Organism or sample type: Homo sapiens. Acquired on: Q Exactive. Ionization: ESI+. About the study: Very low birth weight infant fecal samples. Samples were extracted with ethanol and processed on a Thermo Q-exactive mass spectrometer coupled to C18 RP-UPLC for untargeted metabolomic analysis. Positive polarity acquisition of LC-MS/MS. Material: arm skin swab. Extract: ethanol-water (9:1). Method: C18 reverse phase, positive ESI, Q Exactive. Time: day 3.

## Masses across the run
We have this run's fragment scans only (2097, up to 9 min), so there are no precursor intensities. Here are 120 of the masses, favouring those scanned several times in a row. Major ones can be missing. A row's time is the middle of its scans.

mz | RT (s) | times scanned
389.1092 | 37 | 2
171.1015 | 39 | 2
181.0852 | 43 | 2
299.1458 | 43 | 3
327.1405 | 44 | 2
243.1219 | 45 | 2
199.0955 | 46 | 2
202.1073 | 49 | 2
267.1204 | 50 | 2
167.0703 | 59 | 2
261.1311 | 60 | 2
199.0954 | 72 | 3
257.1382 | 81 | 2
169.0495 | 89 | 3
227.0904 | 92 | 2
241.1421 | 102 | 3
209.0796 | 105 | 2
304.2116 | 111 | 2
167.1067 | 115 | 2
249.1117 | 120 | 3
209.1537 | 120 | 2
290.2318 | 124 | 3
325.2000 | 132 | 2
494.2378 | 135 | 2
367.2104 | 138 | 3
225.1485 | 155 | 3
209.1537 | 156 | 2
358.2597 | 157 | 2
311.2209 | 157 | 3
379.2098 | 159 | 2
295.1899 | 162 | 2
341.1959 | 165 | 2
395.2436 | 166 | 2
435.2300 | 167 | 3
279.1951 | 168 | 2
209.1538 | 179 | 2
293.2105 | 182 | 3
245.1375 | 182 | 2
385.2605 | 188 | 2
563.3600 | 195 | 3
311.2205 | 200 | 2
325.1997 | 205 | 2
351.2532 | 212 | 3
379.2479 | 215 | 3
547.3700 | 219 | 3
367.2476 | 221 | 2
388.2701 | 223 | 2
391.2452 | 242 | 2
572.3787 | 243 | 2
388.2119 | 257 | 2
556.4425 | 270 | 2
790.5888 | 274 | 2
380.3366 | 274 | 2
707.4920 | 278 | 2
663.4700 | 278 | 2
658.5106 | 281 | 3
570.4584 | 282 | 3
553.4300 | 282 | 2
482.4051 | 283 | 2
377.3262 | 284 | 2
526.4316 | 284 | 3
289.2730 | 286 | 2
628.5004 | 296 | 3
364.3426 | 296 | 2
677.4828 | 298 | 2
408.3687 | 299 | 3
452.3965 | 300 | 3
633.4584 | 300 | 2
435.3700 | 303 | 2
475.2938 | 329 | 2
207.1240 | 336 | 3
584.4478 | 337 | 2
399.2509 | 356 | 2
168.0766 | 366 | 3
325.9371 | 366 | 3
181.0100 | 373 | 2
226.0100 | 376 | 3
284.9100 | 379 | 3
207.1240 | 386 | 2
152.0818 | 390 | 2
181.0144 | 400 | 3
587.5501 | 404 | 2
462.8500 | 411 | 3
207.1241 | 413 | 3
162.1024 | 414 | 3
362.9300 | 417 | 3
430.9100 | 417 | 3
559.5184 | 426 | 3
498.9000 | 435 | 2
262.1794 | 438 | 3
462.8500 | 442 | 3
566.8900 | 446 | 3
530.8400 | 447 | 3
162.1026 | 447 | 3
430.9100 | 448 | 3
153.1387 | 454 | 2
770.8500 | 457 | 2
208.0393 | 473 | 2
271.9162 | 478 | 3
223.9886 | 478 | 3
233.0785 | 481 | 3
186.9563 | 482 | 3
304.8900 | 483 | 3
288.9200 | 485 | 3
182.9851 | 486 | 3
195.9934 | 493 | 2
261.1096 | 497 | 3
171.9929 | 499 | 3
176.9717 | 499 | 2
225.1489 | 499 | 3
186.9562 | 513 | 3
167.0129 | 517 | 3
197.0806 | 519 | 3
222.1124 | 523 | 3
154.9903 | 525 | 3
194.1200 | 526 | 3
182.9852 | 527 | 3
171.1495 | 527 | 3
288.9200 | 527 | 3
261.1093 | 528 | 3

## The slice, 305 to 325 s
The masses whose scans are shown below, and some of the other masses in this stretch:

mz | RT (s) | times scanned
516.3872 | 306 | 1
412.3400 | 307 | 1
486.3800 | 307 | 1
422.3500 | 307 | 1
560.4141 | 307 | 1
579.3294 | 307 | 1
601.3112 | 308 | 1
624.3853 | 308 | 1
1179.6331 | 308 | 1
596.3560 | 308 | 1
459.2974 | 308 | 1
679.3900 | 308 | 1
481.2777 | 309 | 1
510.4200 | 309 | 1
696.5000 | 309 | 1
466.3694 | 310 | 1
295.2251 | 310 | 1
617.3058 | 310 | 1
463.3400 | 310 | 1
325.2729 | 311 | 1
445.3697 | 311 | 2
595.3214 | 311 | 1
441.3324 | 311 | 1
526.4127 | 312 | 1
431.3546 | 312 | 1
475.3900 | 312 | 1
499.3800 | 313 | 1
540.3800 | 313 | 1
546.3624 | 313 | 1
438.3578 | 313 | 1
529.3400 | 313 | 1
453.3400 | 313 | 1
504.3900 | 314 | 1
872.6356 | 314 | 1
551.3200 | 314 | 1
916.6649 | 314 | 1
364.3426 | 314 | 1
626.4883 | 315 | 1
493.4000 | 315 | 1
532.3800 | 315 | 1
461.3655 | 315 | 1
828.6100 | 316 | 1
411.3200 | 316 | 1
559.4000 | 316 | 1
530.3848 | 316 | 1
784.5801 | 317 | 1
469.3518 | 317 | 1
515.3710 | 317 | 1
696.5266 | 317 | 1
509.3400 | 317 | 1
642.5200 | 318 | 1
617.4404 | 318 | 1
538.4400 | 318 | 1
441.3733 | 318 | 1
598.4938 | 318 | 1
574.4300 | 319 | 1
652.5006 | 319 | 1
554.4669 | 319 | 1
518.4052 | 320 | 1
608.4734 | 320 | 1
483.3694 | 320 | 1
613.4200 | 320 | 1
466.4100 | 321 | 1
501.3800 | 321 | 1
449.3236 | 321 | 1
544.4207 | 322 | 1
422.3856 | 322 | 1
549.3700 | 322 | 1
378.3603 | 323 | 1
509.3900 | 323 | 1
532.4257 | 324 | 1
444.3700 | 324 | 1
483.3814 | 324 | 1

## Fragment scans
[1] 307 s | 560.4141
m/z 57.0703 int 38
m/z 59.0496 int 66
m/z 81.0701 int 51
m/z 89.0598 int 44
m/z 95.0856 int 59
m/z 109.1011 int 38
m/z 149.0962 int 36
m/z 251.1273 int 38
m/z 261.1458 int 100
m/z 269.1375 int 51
Low-mass fragments fit 109.1011 C8H13+, 95.0856 C7H11+, 89.0598 C4H9O2+, 81.0701 C6H9+, 59.0496 C3H7O+, 57.0703 C4H9+.

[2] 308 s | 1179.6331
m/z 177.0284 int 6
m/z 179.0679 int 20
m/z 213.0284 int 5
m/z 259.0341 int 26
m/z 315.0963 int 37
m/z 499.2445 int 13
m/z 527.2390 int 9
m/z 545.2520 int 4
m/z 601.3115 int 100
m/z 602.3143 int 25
Ion formula probably C56H102NaO20P2+. This ion alone may not settle the call. Some main peaks are unassigned, so the spectrum may be mixed.

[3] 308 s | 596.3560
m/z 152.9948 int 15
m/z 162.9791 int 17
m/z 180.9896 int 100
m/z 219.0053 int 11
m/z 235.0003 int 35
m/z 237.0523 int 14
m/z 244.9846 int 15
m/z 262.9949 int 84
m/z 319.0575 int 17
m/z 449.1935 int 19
C28H55NO10P+; most likely C28H51O10P as [M+NH4]+. No structure assigned. Estimated probability 0.79.
Assigned peaks: m/z 319.0575 C12H16O8P+ | m/z 262.9949 C8H8O8P+ | m/z 244.9846 C8H6O7P+ | m/z 237.0523 C8H14O6P+ | m/z 235.0003 C7H8O7P+ | m/z 219.0053 C7H8O6P+ | m/z 180.9896 C4H6O6P+ | m/z 162.9791 C4H4O5P+ | m/z 152.9948 C3H6O5P+
Candidates for C28H51O10P [M+NH4]+, with the chance of each: 0.16 CCCCOC(=O)CC(C(=O)OCCCC)P(=O)(OCCCC)C(CC(=O)OCCCC)C(=O)OCCCC (in silico) | 0.84 other

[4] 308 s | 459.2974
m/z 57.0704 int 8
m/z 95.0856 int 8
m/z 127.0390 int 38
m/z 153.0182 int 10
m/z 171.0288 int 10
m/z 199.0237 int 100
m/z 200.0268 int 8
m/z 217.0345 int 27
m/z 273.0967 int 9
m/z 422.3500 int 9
C24H43O8+; most likely C24H42O8 as [M+H]+. No structure assigned. Estimated probability 0.87. Class: Carboxylic acids and derivatives. A better scan would help confirm this.
Assigned peaks: m/z 273.0967 C12H17O7+ | m/z 217.0345 C8H9O7+ | m/z 199.0237 C8H7O6+ | m/z 171.0288 C7H7O5+ | m/z 153.0182 C7H5O4+ | m/z 127.0390 C6H7O3+ | m/z 95.0856 C7H11+ | m/z 57.0704 C4H9+
Candidates for C24H42O8 [M+H]+, with the chance of each: 0.30 tetrabutyl butane-1,2,3,4-tetracarboxylate, CCCCOC(=O)CC(C(=O)OCCCC)C(CC(=O)OCCCC)C(=O)OCCCC | 0.10 tetrakis(2-methylpropyl) butane-1,2,3,4-tetracarboxylate, CC(C)COC(=O)CC(C(=O)OCC(C)C)C(CC(=O)OCC(C)C)C(=O)OCC(C)C | 0.04 tetrabutan-2-yl butane-1,2,3,4-tetracarboxylate, CCC(C)OC(=O)CC(C(=O)OC(C)CC)C(CC(=O)OC(C)CC)C(=O)OC(C)CC | 0.03 tetratert-butyl butane-1,2,3,4-tetracarboxylate, CC(C)(C)OC(=O)CC(C(=O)OC(C)(C)C)C(CC(=O)OC(C)(C)C)C(=O)OC(C)(C)C | 0.53 other

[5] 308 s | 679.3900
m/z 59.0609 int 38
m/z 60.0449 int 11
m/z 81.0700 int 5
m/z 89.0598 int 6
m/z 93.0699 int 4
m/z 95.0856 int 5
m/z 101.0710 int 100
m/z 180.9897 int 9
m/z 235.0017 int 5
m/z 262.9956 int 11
Low-mass fragments fit 101.0710 C4H9N2O+, 89.0598 C4H9O2+, 60.0449 C2H6NO+, 59.0609 C2H7N2+.

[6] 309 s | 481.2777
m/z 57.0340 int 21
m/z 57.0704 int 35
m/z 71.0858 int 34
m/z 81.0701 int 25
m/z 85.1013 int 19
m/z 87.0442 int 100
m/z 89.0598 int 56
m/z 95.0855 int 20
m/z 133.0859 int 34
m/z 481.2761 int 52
Comes out with scan 4, and the two masses fit one molecule, C24H42O8, as [M+H]+ there and [M+Na]+ here. The ion is then C24H42NaO8+.
Assigned peaks: m/z 481.2761 C24H42NaO8+ (precursor) | m/z 95.0855 C7H11+ | m/z 89.0598 C4H9O2+ | m/z 87.0442 C4H7O2+ | m/z 85.1013 C6H13+ | m/z 81.0701 C6H9+ | m/z 71.0858 C5H11+ | m/z 57.0704 C4H9+ | m/z 57.0340 C3H5O+

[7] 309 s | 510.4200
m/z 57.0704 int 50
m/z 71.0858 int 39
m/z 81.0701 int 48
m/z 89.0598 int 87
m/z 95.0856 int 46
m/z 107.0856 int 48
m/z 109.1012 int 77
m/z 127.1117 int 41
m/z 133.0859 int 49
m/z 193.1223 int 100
Low-mass fragments fit 109.1012 C8H13+, 107.0856 C8H11+, 95.0856 C7H11+, 89.0598 C4H9O2+, 81.0701 C6H9+, 71.0858 C5H11+, 57.0704 C4H9+.

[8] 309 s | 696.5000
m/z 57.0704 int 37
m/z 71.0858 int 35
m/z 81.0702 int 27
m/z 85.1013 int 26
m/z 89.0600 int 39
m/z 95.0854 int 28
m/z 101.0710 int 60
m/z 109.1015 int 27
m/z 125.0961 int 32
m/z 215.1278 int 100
Low-mass fragments fit 109.1015 C8H13+, 101.0710 C4H9N2O+, 95.0854 C7H11+, 89.0600 C4H9O2+, 85.1013 C6H13+, 81.0702 C6H9+, 71.0858 C5H11+, 57.0704 C4H9+.

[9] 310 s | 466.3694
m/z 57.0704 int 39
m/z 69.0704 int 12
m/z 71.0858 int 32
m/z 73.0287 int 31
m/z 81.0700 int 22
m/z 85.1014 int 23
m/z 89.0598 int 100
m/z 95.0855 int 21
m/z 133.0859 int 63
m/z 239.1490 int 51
Low-mass fragments fit 95.0855 C7H11+, 89.0598 C4H9O2+, 85.1014 C6H13+, 81.0700 C6H9+, 73.0287 C3H5O2+, 71.0858 C5H11+, 69.0704 C5H9+, 57.0704 C4H9+.

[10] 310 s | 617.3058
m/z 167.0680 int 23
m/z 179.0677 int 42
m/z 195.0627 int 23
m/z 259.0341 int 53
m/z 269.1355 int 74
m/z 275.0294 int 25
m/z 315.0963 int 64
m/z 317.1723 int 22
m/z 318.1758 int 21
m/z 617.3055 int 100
No confident match or formula.

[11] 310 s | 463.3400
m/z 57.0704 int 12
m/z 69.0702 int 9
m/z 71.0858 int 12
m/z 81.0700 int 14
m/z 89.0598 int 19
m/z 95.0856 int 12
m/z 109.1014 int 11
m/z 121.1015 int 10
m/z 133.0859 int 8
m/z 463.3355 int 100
Low-mass fragments fit 109.1014 C8H13+, 95.0856 C7H11+, 89.0598 C4H9O2+, 81.0700 C6H9+, 71.0858 C5H11+, 69.0702 C5H9+, 57.0704 C4H9+.

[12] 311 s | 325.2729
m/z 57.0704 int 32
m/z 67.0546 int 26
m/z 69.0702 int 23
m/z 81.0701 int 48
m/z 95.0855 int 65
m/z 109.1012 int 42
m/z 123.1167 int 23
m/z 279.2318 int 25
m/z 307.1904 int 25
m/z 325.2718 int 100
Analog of FA 16:1; mass difference +70.0419, +C4H6O. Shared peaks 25, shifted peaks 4. Likely C20H36O3, observed as [M+H]+. The link is tentative.
Assigned peaks: m/z 325.2718 C20H37O3+ (precursor) | m/z 123.1167 C9H15+ | m/z 109.1012 C8H13+ | m/z 95.0855 C7H11+ | m/z 81.0701 C6H9+ | m/z 69.0702 C5H9+ | m/z 67.0546 C5H7+ | m/z 57.0704 C4H9+

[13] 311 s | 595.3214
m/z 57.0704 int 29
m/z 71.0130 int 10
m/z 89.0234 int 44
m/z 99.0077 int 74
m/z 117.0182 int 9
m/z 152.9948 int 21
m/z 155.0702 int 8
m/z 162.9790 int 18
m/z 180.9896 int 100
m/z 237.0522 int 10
Ion formula probably C28H52O11P+. Estimated probability 0.65.
Assigned peaks: m/z 237.0522 C8H14O6P+ | m/z 180.9896 C4H6O6P+ | m/z 162.9790 C4H4O5P+ | m/z 155.0702 C8H11O3+ | m/z 152.9948 C3H6O5P+ | m/z 117.0182 C4H5O4+ | m/z 99.0077 C4H3O3+ | m/z 89.0234 C3H5O3+ | m/z 71.0130 C3H3O2+ | m/z 57.0704 C4H9+

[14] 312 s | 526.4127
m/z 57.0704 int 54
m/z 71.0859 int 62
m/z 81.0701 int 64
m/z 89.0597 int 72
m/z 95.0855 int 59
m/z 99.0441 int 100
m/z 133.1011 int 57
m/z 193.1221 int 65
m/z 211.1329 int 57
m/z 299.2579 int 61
C30H56NO6+; most likely C30H52O6 as [M+NH4]+. No structure assigned. Estimated probability 0.89.
Assigned peaks: m/z 299.2579 C18H35O3+ | m/z 211.1329 C12H19O3+ | m/z 193.1221 C12H17O2+ | m/z 99.0441 C5H7O2+ | m/z 95.0855 C7H11+ | m/z 81.0701 C6H9+ | m/z 71.0859 C5H11+ | m/z 57.0704 C4H9+

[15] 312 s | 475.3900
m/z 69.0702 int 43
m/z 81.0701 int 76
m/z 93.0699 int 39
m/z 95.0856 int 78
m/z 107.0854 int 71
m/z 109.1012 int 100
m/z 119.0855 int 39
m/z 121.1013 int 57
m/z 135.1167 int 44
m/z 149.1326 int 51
Candidate ion formulas, none certain: C29H51N2O3+ 0.67; C34H51O+ 0.17; C27H56O4P+ 0.11. If right, neutral C29H50N2O3, [M+H]+. Under C29H51N2O3+: fragment formulas: 149.1326 C11H17+, 135.1167 C10H15+, 119.0855 C9H11+, 109.1012 C8H13+, 107.0854 C8H11+, 95.0856 C7H11+, 93.0699 C7H9+, 81.0701 C6H9+, 69.0702 C5H9+. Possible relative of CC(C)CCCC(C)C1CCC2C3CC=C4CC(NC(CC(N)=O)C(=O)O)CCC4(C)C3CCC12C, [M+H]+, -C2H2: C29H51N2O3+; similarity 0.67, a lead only.

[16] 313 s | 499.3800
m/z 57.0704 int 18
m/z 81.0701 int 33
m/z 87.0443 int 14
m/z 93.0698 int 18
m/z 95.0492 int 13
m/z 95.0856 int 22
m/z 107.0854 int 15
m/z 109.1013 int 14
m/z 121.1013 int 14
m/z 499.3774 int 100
Ion formula probably C32H51O4+. Estimated probability 0.84.
Assigned peaks: m/z 499.3774 C32H51O4+ (precursor) | m/z 109.1013 C8H13+ | m/z 107.0854 C8H11+ | m/z 95.0856 C7H11+ | m/z 95.0492 C6H7O+ | m/z 93.0698 C7H9+ | m/z 87.0443 C4H7O2+ | m/z 81.0701 C6H9+ | m/z 57.0704 C4H9+

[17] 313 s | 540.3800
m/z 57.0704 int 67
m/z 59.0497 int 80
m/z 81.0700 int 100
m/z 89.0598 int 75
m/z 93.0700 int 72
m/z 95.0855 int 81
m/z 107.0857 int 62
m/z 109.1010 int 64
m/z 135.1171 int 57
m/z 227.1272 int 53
Low-mass fragments fit 135.1171 C10H15+, 109.1010 C8H13+, 107.0857 C8H11+, 95.0855 C7H11+, 93.0700 C7H9+, 89.0598 C4H9O2+, 81.0700 C6H9+, 59.0497 C3H7O+, 57.0704 C4H9+.

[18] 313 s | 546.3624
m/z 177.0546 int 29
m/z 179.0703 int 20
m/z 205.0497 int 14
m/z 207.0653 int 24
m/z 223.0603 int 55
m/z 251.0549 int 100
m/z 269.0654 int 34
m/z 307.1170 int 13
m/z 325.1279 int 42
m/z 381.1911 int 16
C28H52NO9+; most likely C28H48O9 as [M+NH4]+. No structure assigned. Estimated probability 0.88.
Assigned peaks: m/z 269.0654 C12H13O7+ | m/z 251.0549 C12H11O6+ | m/z 223.0603 C11H11O5+ | m/z 207.0653 C11H11O4+ | m/z 205.0497 C11H9O4+ | m/z 179.0703 C10H11O3+ | m/z 177.0546 C10H9O3+

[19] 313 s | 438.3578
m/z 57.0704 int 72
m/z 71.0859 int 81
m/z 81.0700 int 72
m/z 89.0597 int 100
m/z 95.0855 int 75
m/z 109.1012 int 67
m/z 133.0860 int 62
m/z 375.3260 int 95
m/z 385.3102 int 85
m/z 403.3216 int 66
C26H48NO4+; most likely C26H44O4 as [M+NH4]+. No structure assigned. Estimated probability 0.97.
Assigned peaks: m/z 403.3216 C26H43O3+ (loss of H2O + NH3) | m/z 385.3102 C26H41O2+ (loss of 2 H2O + NH3) | m/z 375.3260 C25H43O2+ (loss of CH5NO2) | m/z 109.1012 C8H13+ | m/z 95.0855 C7H11+ | m/z 81.0700 C6H9+ | m/z 71.0859 C5H11+ | m/z 57.0704 C4H9+

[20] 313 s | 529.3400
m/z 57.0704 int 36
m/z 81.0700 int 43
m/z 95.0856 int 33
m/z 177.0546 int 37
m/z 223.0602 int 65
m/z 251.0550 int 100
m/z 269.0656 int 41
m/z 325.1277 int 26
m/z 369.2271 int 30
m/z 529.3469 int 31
Ion formula probably C28H49O9+. This ion alone may not settle the call. Estimated probability 0.63.
Assigned peaks: m/z 369.2271 C20H33O6+ | m/z 269.0656 C12H13O7+ | m/z 251.0550 C12H11O6+ | m/z 223.0602 C11H11O5+ | m/z 177.0546 C10H9O3+ | m/z 95.0856 C7H11+ | m/z 81.0700 C6H9+ | m/z 57.0704 C4H9+

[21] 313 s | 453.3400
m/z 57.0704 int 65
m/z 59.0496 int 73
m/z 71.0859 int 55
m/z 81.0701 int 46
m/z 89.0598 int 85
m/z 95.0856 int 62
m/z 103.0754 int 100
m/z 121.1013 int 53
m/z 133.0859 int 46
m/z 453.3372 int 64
Ion formula probably C30H45O3+. A better scan would help confirm this. Estimated probability 0.82.
Assigned peaks: m/z 453.3372 C30H45O3+ (precursor) | m/z 103.0754 C5H11O2+ | m/z 95.0856 C7H11+ | m/z 81.0701 C6H9+ | m/z 71.0859 C5H11+ | m/z 59.0496 C3H7O+ | m/z 57.0704 C4H9+

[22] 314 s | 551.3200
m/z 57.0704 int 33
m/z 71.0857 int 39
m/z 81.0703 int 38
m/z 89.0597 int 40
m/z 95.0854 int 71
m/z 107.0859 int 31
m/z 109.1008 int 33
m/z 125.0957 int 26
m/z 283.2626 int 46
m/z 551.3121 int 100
Elutes with scan 18, and together they fit one molecule, C28H48O9, as [M+NH4]+ there and [M+Na]+ here. From this scan alone: Low-mass fragments fit 109.1008 C8H13+, 107.0859 C8H11+, 95.0854 C7H11+, 89.0597 C4H9O2+, 81.0703 C6H9+, 71.0857 C5H11+, 57.0704 C4H9+. Candidate ion formulas, none certain: C30H47O9+ 0.28.

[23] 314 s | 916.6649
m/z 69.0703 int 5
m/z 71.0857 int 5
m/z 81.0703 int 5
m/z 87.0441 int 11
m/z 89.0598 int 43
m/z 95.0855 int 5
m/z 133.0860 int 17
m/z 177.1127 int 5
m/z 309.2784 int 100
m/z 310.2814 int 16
Low-mass fragments fit 95.0855 C7H11+, 89.0598 C4H9O2+, 87.0441 C4H7O2+, 71.0857 C5H11+.

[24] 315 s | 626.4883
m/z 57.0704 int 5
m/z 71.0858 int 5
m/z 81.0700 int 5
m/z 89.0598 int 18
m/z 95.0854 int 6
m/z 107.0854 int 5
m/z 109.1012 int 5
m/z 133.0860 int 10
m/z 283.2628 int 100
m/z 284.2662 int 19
Likely CCCCCCCCCCCCCCCC(=O)OCCOCCOCCOCCOCCOCCOCCOCCO or a close isomer (C32H64O10, [M+NH4]+). Estimated probability 0.74.
Assigned peaks: m/z 283.2628 C18H35O2+ | m/z 109.1012 C8H13+ | m/z 107.0854 C8H11+ | m/z 95.0854 C7H11+ | m/z 89.0598 C4H9O2+ | m/z 81.0700 C6H9+ | m/z 71.0858 C5H11+ | m/z 57.0704 C4H9+

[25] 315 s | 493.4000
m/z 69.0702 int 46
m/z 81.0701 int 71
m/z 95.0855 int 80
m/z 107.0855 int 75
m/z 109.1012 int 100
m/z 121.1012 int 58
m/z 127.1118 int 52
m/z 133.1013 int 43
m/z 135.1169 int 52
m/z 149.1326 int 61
Low-mass fragments fit 149.1326 C11H17+, 135.1169 C10H15+, 109.1012 C8H13+, 107.0855 C8H11+, 95.0855 C7H11+, 81.0701 C6H9+, 69.0702 C5H9+. Candidate ion formulas, none certain: C29H53N2O4+ 0.49.

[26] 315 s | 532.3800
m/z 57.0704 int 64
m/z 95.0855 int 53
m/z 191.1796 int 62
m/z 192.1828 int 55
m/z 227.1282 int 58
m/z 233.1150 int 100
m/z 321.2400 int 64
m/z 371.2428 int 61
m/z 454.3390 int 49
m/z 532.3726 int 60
Ion formula probably C28H54NO8+. Estimated probability 0.82.
Assigned peaks: m/z 454.3390 C22H48NO8+ (loss of C6H6) | m/z 371.2428 C20H35O6+ | m/z 227.1282 C12H19O4+ | m/z 191.1796 C14H23+ | m/z 95.0855 C7H11+ | m/z 57.0704 C4H9+

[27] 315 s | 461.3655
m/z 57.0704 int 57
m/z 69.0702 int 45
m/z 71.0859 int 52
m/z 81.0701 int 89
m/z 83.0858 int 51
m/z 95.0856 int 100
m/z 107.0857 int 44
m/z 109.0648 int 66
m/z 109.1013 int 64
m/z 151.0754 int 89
Ion formula probably C29H49O4+. A better scan would help confirm this. Estimated probability 0.69.
Assigned peaks: m/z 151.0754 C9H11O2+ | m/z 109.1013 C8H13+ | m/z 109.0648 C7H9O+ | m/z 107.0857 C8H11+ | m/z 95.0856 C7H11+ | m/z 83.0858 C6H11+ | m/z 81.0701 C6H9+ | m/z 71.0859 C5H11+ | m/z 69.0702 C5H9+ | m/z 57.0704 C4H9+

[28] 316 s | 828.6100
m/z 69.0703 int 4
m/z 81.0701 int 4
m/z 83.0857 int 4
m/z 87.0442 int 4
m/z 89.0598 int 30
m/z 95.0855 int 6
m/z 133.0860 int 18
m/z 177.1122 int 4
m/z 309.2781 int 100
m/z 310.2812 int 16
[M+NH4]+ of C42H82O14; a weak lead is CCCCCCCCC=CCCCCCCCC(=O)OCCOCCOCCOCCOCCOCCOCCOCCOCCOCCOCCOCCO or something close to it. Estimated probability 0.69.
Assigned peaks: m/z 309.2781 C20H37O2+ | m/z 177.1122 C8H17O4+ | m/z 95.0855 C7H11+ | m/z 89.0598 C4H9O2+ | m/z 87.0442 C4H7O2+ | m/z 83.0857 C6H11+ | m/z 81.0701 C6H9+

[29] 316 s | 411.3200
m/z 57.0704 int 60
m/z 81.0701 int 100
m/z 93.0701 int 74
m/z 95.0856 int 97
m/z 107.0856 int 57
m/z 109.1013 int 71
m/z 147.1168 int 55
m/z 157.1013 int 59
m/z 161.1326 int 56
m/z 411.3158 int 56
Low-mass fragments fit 161.1326 C12H17+, 157.1013 C12H13+, 147.1168 C11H15+, 109.1013 C8H13+, 107.0856 C8H11+, 95.0856 C7H11+, 93.0701 C7H9+, 81.0701 C6H9+, 57.0704 C4H9+. Candidate ion formulas, none certain: C23H43N2O4+ 0.27.

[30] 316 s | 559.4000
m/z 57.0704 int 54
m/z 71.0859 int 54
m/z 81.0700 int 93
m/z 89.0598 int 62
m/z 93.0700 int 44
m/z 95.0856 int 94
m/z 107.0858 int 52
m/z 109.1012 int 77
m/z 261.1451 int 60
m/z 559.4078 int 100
Low-mass fragments fit 109.1012 C8H13+, 107.0858 C8H11+, 95.0856 C7H11+, 93.0700 C7H9+, 89.0598 C4H9O2+, 81.0700 C6H9+, 71.0859 C5H11+, 57.0704 C4H9+. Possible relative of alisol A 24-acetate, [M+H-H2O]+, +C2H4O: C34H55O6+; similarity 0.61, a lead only.

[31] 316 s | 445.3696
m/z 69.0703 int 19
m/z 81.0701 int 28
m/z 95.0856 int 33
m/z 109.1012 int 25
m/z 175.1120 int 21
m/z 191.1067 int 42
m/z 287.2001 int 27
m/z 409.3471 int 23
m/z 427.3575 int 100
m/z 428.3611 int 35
C29H49O3+; most likely C29H48O3 as [M+H]+. No structure assigned. Estimated probability 0.97. Class: Steroids and steroid derivatives.
Assigned peaks: m/z 427.3575 C29H47O2+ (loss of H2O) | m/z 409.3471 C29H45O+ (loss of 2 H2O) | m/z 287.2001 C19H27O2+ | m/z 191.1067 C12H15O2+ | m/z 175.1120 C12H15O+ | m/z 109.1012 C8H13+ | m/z 95.0856 C7H11+ | m/z 81.0701 C6H9+ | m/z 69.0703 C5H9+

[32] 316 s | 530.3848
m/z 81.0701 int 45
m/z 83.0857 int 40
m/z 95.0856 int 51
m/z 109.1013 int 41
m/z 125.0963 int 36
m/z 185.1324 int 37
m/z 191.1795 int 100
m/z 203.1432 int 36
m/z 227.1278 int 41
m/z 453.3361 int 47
Composition C32H52NO5+; not identified further. A better scan would help confirm this. Estimated probability 0.95.
Assigned peaks: m/z 453.3361 C30H45O3+ (loss of C2H7NO2) | m/z 227.1278 C12H19O4+ | m/z 203.1432 C14H19O+ | m/z 191.1795 C14H23+ | m/z 185.1324 C14H17+ | m/z 109.1013 C8H13+ | m/z 95.0856 C7H11+ | m/z 83.0857 C6H11+ | m/z 81.0701 C6H9+

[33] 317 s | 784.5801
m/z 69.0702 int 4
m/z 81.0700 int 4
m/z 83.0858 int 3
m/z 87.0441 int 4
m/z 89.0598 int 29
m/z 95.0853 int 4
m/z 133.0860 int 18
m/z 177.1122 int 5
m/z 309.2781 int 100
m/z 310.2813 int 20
C40H82NO13+; most likely C40H78O13 as [M+NH4]+. No structure assigned. Estimated probability 0.98.
Assigned peaks: m/z 309.2781 C20H37O2+ | m/z 177.1122 C8H17O4+ | m/z 89.0598 C4H9O2+ | m/z 69.0702 C5H9+
Candidates for C40H78O13 [M+NH4]+, with the chance of each: 0.20 CCCCCCCCC=CCCCCCCCC(=O)OCCOCCOCCOCCOCCOCCOCCOCCOCCOCCOCCO (in silico) | 0.80 other

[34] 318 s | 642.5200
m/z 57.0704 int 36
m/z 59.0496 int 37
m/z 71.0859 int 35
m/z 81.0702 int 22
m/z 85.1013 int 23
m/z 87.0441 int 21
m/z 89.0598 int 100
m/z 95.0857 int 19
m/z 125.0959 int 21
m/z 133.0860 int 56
C33H72NO10+; most likely C33H68O10 as [M+NH4]+. No structure assigned. Estimated probability 0.92. Class: Organooxygen compounds.
Assigned peaks: m/z 95.0857 C7H11+ | m/z 89.0598 C4H9O2+ | m/z 87.0441 C4H7O2+ | m/z 85.1013 C6H13+ | m/z 81.0702 C6H9+ | m/z 71.0859 C5H11+ | m/z 59.0496 C3H7O+ | m/z 57.0704 C4H9+

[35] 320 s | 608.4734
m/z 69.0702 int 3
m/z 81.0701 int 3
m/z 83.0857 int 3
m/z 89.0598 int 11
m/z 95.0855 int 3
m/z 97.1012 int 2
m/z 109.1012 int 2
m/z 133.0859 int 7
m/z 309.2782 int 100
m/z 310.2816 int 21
C32H66NO9+; most likely C32H62O9 as [M+NH4]+. No structure assigned. Estimated probability 0.99. Class: Fatty Acyls.
Assigned peaks: m/z 309.2782 C20H37O2+
Candidates for C32H62O9 [M+NH4]+, with the chance of each: 0.17 CCCCCCCCC=CCCCCCCCC(=O)OCCOCCOCCOCCOCCOCCOCCO (in silico) | 0.83 other

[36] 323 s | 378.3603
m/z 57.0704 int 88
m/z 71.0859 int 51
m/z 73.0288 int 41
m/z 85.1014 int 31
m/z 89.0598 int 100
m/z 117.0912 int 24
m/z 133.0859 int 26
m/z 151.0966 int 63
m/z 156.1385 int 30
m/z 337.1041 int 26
Composition C21H48NO4+; not identified further. Estimated probability 0.99. Class: Organooxygen compounds.
Assigned peaks: m/z 156.1385 C9H18NO+ | m/z 151.0966 C6H15O4+ | m/z 117.0912 C6H13O2+ | m/z 85.1014 C6H13+ | m/z 73.0288 C3H5O2+ | m/z 71.0859 C5H11+ | m/z 57.0704 C4H9+

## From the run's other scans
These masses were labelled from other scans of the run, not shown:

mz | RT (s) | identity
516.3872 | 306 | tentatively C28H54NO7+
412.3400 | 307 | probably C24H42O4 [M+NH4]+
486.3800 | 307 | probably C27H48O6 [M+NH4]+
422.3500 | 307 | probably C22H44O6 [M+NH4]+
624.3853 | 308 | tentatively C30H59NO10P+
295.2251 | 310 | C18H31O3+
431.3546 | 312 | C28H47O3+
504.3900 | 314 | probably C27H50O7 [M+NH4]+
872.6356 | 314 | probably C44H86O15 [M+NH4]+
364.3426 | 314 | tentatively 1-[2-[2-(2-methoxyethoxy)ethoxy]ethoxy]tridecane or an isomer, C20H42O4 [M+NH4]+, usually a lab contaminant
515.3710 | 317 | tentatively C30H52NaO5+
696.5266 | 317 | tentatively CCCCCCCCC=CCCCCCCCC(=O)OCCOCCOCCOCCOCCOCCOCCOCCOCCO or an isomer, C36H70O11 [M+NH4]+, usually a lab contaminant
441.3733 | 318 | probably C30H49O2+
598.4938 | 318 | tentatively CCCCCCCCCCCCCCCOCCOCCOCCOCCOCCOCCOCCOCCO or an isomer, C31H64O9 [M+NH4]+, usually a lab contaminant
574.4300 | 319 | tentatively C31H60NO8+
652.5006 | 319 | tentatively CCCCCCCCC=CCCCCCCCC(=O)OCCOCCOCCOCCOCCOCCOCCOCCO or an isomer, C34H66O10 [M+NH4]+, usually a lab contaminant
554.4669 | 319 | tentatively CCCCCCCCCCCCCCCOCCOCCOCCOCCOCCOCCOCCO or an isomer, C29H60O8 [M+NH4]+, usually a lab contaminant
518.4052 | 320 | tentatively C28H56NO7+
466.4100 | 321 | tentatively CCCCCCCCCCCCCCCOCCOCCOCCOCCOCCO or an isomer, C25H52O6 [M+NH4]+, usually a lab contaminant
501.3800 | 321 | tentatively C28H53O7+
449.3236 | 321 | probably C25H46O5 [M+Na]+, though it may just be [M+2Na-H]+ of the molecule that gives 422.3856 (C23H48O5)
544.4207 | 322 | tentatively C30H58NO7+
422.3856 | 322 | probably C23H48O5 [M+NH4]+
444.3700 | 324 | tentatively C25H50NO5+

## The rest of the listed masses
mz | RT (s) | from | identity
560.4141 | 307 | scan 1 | unknown
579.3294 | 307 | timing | probably [M+H]+ of the molecule that gives 596.3560 (C28H51O10P)
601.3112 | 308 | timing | probably [M+Na]+ of the molecule that gives 596.3560 (C28H51O10P)
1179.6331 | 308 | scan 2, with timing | probably [2M+Na]+ of the molecule that gives 596.3560 (C28H51O10P)
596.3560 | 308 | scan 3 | probably C28H51O10P [M+NH4]+
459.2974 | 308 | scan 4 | probably C24H42O8 [M+H]+
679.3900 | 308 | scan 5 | unknown
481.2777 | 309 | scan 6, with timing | probably [M+Na]+ of the molecule that gives 459.2974 (C24H42O8)
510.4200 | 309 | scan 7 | unknown
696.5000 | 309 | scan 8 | unknown
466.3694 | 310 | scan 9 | unknown
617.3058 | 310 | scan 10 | unknown
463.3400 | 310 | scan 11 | unknown
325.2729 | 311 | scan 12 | probably C20H36O3 [M+H]+
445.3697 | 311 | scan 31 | probably C29H48O3 [M+H]+
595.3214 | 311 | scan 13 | tentatively C28H52O11P+
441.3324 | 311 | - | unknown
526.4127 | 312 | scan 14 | probably C30H52O6 [M+NH4]+
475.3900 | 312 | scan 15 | unknown
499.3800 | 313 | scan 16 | tentatively C32H51O4+
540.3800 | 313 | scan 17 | unknown
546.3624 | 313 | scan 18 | probably C28H48O9 [M+NH4]+
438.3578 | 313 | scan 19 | probably C26H44O4 [M+NH4]+
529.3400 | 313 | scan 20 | tentatively C28H49O9+
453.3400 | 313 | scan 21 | tentatively C30H45O3+
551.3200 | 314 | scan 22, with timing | probably [M+Na]+ of the molecule that gives 546.3624 (C28H48O9)
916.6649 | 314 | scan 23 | unknown
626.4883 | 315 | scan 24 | likely CCCCCCCCCCCCCCCC(=O)OCCOCCOCCOCCOCCOCCOCCOCCO or an isomer, C32H64O10 [M+NH4]+, usually a lab contaminant
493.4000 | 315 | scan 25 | unknown
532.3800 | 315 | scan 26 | tentatively C28H54NO8+
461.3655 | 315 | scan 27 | tentatively C29H49O4+
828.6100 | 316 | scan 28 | tentatively CCCCCCCCC=CCCCCCCCC(=O)OCCOCCOCCOCCOCCOCCOCCOCCOCCOCCOCCOCCO or an isomer, C42H82O14 [M+NH4]+, usually a lab contaminant
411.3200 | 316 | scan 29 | unknown
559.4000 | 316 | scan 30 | unknown
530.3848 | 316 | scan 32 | probably C32H52NO5+
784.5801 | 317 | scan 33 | probably C40H78O13 [M+NH4]+
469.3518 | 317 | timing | probably [M+H-H2O]+ of the molecule that gives 504.3900 (C27H50O7)
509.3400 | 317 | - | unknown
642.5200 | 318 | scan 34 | probably C33H68O10 [M+NH4]+
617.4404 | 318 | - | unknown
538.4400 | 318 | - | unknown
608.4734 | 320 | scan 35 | probably C32H62O9 [M+NH4]+
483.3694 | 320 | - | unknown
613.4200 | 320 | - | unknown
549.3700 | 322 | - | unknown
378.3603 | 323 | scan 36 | C21H48NO4+
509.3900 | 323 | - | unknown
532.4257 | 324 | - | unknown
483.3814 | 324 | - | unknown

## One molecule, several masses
- At 308 s, 4 masses probably come from one molecule, C28H51O10P: 596.3560 [M+NH4]+, 579.3294 [M+H]+, 601.3112 [M+Na]+ and 1179.6331 [2M+Na]+.
- At 308 s, 2 masses probably come from one molecule, C24H42O8: 459.2974 [M+H]+ and 481.2777 [M+Na]+.
- At 313 s, 2 masses probably come from one molecule, C28H48O9: 546.3624 [M+NH4]+ and 551.3200 [M+Na]+.
- At 314 s, 2 masses probably come from one molecule, C27H50O7: 504.3900 [M+NH4]+ and 469.3518 [M+H-H2O]+.